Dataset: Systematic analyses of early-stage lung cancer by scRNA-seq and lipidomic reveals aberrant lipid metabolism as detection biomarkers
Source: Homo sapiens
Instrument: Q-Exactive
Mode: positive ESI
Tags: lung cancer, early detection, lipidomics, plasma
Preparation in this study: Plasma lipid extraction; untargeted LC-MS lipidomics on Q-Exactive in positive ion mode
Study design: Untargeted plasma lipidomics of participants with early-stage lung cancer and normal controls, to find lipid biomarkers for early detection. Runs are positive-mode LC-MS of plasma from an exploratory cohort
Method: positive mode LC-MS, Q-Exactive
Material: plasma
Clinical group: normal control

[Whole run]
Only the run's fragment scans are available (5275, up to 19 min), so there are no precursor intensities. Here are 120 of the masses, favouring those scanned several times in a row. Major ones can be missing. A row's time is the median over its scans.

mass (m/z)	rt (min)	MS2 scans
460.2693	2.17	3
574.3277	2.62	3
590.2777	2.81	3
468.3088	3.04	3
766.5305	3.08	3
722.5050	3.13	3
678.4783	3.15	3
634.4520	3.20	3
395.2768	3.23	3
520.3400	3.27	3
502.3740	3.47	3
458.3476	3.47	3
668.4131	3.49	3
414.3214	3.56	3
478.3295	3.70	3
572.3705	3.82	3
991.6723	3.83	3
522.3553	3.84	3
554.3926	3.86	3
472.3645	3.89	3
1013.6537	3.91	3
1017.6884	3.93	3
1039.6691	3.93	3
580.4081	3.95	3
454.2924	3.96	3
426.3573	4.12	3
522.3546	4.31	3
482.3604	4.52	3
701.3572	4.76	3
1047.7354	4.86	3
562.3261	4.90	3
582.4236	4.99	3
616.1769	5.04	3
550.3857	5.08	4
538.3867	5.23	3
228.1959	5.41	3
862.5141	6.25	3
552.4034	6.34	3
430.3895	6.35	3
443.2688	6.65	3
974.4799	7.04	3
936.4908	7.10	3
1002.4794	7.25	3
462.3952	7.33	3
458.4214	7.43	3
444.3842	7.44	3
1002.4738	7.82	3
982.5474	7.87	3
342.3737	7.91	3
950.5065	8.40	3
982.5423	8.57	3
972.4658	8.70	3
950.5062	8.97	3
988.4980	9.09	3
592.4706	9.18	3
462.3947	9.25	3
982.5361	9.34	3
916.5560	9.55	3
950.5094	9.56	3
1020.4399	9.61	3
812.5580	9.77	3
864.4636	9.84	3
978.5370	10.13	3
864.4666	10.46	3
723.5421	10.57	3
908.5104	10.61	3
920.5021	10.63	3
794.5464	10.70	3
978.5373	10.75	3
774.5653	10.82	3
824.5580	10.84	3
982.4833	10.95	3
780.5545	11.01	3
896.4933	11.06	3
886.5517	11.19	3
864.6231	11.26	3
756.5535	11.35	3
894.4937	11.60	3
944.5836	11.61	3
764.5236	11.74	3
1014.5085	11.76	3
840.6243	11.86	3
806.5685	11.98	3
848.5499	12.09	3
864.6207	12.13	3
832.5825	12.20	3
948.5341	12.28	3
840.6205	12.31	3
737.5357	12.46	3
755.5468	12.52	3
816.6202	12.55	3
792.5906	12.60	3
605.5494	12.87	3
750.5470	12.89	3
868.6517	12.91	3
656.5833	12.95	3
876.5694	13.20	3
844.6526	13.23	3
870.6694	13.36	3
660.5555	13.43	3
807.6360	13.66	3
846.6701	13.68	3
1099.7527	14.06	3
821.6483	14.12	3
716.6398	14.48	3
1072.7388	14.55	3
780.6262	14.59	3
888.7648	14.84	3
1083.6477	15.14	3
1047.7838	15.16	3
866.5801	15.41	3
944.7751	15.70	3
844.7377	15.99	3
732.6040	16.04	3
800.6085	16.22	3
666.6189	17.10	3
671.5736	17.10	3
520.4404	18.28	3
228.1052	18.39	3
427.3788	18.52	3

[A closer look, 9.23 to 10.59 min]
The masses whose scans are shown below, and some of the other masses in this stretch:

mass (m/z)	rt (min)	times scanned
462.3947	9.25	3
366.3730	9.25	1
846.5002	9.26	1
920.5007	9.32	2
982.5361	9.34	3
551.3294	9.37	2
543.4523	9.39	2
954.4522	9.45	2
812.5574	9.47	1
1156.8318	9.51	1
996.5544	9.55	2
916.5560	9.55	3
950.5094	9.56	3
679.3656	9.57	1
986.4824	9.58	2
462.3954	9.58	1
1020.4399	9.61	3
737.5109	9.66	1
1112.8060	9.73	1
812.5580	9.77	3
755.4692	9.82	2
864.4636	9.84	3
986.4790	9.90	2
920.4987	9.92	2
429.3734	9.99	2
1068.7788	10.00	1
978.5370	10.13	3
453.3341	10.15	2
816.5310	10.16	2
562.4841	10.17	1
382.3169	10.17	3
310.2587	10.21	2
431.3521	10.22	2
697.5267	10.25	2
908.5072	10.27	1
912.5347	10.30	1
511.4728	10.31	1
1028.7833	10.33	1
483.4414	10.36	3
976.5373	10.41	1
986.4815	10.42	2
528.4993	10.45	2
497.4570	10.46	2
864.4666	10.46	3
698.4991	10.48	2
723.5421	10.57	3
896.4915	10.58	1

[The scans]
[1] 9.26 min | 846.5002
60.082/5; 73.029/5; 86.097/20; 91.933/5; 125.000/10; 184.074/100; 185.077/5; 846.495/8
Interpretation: Fragments with one fitting formula: 86.097 C5H12N+, 73.029 C3H5O2+, 60.082 C3H10N+.

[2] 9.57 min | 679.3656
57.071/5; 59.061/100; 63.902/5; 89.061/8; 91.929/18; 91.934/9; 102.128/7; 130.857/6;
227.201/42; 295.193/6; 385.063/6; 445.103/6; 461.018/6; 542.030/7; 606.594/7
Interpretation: Fragments with one fitting formula: 102.128 C6H16N+, 89.061 C4H9O2+, 59.061 C2H7N2+.

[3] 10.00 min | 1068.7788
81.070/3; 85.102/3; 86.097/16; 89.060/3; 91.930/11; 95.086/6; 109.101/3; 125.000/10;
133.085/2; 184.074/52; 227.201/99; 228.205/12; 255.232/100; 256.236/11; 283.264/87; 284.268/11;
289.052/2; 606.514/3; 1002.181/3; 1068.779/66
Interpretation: Fragments with one fitting formula: 95.086 C7H11+, 86.097 C5H12N+.

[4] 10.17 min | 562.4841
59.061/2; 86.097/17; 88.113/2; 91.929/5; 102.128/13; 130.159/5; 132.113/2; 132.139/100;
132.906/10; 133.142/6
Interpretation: Fragments with one fitting formula: 132.139 C7H18NO+, 130.159 C8H20N+, 102.128 C6H16N+, 86.097 C5H12N+. Often a marker: 86.097 (leucine or isoleucine immonium); isomers are possible.

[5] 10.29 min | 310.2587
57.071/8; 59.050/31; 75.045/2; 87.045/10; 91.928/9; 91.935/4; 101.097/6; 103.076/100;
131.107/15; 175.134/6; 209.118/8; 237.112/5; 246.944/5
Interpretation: C15H36NO5+; most likely C15H32O5 as [M+NH4]+. No structure assigned. Estimated probability 0.97.
Possible structures for C15H32O5 [M+NH4]+ (probability):
  CCCCOCCOCCOCOCCOCCCC (in silico): 0.19
  not listed: 0.81

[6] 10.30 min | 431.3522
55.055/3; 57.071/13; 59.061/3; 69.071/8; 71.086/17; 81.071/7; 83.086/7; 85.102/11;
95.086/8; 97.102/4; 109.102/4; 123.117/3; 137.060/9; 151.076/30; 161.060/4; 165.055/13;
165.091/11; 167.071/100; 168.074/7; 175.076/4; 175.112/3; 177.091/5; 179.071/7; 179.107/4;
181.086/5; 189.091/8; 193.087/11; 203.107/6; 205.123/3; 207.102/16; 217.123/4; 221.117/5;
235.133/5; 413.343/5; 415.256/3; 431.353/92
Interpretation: The ion is C28H47O3+. Estimated probability 0.99. Likely class: Prenol lipids.

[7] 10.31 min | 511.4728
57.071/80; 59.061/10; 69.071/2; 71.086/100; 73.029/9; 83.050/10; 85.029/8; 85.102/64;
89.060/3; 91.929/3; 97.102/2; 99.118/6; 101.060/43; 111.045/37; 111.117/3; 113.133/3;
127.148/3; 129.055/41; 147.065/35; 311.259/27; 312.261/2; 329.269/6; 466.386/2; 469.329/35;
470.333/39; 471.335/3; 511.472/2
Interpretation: The ion is C32H63O4+. Estimated probability 0.99. Likely class: Fatty Acyls.

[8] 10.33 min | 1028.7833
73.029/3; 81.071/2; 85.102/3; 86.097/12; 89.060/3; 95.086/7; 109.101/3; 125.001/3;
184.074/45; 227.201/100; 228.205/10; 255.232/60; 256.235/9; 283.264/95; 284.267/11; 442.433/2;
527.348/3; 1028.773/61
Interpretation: Fragments with one fitting formula: 95.086 C7H11+, 86.097 C5H12N+.

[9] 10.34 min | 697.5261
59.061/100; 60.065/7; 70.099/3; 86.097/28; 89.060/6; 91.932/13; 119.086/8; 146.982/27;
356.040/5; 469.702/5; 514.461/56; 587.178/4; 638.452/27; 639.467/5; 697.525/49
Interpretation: C37H75N2NaO6P+; most likely C37H75N2O6P as [M+Na]+. No structure assigned. Estimated probability 0.92. Likely class: Sphingolipids.

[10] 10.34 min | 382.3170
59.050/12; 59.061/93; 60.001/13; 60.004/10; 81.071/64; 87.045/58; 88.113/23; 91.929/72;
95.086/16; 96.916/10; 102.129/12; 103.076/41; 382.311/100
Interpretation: Fragments with one fitting formula: 95.086 C7H11+, 88.113 C5H14N+, 87.045 C4H7O2+, 81.071 C6H9+, 59.061 C2H7N2+.

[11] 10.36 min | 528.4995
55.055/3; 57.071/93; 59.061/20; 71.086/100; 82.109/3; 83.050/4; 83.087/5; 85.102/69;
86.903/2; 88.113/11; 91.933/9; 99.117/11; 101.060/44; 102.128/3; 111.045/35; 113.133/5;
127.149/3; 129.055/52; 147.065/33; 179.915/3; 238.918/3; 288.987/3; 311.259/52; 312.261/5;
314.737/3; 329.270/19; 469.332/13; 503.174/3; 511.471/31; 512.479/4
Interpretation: The ion is C32H66NO4+. Estimated probability 1.00.

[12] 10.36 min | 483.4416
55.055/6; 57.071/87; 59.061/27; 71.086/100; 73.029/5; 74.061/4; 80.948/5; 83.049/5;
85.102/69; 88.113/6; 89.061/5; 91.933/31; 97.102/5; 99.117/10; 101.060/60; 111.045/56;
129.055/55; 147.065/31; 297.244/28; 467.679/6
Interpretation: C30H59O4+; most likely C30H58O4 as [M+H]+. No structure assigned. Estimated probability 0.98. Likely class: Fatty Acyls.
Possible structures for C30H58O4 [M+H]+ (probability):
  bis(10-methylundecyl) hexanedioate, CC(C)CCCCCCCCCOC(=O)CCCCC(=O)OCCCCCCCCCC(C)C: 0.24
  didodecyl hexanedioate, CCCCCCCCCCCCOC(=O)CCCCC(=O)OCCCCCCCCCCCC: 0.09
  bis(2-ethyldecyl) hexanedioate, CCCCCCCCC(CC)COC(=O)CCCCC(=O)OCC(CC)CCCCCCCC: 0.05
  bis(2-butyloctyl) hexanedioate, CCCCCCC(CCCC)COC(=O)CCCCC(=O)OCC(CCCC)CCCCCC: 0.04
  not listed: 0.58

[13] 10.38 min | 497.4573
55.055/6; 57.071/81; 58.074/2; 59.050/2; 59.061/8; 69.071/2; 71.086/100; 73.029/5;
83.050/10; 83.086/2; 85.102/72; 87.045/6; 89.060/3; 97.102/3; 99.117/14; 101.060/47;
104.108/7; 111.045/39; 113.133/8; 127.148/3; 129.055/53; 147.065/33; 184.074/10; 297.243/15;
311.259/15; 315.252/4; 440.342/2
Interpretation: The ion is C31H61O4+. Estimated probability 0.99.

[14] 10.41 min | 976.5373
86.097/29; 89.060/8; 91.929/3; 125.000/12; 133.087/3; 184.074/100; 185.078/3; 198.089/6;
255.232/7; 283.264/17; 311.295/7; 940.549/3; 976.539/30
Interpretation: Fragments with one fitting formula: 89.060 C4H9O2+, 86.097 C5H12N+.

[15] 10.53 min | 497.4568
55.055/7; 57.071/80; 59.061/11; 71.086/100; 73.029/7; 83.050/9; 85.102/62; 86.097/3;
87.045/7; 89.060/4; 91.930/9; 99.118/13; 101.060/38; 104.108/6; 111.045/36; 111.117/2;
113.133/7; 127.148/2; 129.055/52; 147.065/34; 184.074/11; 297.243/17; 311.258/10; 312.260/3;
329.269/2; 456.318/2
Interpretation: The ion is C31H61O4+. Estimated probability 0.99. Likely class: Fatty Acyls.

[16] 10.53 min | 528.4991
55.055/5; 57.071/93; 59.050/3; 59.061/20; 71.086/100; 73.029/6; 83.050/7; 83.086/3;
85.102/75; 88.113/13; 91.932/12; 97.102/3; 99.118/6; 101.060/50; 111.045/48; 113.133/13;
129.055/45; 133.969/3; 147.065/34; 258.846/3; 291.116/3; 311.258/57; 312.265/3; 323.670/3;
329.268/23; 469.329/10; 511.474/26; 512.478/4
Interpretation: The ion is C32H66NO4+. Estimated probability 1.00.

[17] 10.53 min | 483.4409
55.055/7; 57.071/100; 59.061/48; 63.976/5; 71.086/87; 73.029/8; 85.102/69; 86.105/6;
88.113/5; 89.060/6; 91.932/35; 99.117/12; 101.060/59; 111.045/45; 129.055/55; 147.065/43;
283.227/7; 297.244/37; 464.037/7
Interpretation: C30H59O4+; most likely C30H58O4 as [M+H]+. No structure assigned. Estimated probability 0.98. Likely class: Fatty Acyls.
Possible structures for C30H58O4 [M+H]+ (probability):
  bis(10-methylundecyl) hexanedioate, CC(C)CCCCCCCCCOC(=O)CCCCC(=O)OCCCCCCCCCC(C)C: 0.24
  didodecyl hexanedioate, CCCCCCCCCCCCOC(=O)CCCCC(=O)OCCCCCCCCCCCC: 0.09
  bis(2-ethyldecyl) hexanedioate, CCCCCCCCC(CC)COC(=O)CCCCC(=O)OCC(CC)CCCCCCCC: 0.05
  bis(2-butyloctyl) hexanedioate, CCCCCCC(CCCC)COC(=O)CCCCC(=O)OCC(CCCC)CCCCCC: 0.04
  not listed: 0.58

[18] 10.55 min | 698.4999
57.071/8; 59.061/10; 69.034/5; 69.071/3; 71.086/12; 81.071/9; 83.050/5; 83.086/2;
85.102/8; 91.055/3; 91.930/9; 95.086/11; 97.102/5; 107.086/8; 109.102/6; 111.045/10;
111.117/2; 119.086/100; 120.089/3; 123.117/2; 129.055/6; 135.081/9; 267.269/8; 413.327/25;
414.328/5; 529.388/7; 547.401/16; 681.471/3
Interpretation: C42H68NO7+; most likely C42H64O7 as [M+NH4]+. No structure assigned. Estimated probability 0.91.
Possible structures for C42H64O7 [M+NH4]+ (probability):
  CCCCCCCCCCCCCCCCCC(=O)OCC(O)C1OC(c2ccc(C)c(C)c2)OC2COC(c3ccc(C)c(C)c3)OC21: 0.47
  not listed: 0.53

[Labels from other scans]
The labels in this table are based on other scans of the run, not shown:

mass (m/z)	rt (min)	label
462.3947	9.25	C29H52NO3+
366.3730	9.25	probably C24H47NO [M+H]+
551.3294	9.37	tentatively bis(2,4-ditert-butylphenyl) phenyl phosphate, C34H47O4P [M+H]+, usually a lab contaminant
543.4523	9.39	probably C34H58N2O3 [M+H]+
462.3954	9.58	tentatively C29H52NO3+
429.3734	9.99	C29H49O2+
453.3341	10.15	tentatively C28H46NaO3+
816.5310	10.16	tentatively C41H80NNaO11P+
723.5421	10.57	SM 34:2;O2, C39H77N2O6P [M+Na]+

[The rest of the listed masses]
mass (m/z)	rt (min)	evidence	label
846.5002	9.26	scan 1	not assigned
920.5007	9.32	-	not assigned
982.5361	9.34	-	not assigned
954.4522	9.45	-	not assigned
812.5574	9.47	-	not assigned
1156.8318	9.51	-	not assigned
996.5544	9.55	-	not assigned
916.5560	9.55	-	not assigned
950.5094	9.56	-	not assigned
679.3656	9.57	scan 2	not assigned
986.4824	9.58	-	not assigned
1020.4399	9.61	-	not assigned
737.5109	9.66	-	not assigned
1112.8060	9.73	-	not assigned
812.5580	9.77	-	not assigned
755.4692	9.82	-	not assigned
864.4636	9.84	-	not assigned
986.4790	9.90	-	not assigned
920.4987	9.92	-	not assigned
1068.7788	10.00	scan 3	not assigned
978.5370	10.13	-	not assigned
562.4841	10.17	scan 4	not assigned
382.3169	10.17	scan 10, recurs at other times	not assigned (perhaps background, or a peak's tail)
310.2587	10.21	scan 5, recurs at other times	probably C15H32O5 [M+NH4]+ (perhaps background, or a peak's tail)
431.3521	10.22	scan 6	C28H47O3+
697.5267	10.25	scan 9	probably C37H75N2O6P [M+Na]+
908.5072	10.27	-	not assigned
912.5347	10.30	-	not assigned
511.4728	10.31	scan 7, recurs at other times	C32H63O4+ (perhaps background, or a peak's tail)
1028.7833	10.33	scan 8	not assigned
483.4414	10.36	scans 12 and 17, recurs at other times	probably C30H58O4 [M+H]+ (perhaps background, or a peak's tail)
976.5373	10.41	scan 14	not assigned
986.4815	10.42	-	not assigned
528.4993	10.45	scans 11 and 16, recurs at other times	C32H66NO4+ (perhaps background, or a peak's tail)
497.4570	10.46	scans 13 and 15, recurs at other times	C31H61O4+ (perhaps background, or a peak's tail)
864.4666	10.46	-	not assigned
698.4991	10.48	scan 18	probably C42H64O7 [M+NH4]+
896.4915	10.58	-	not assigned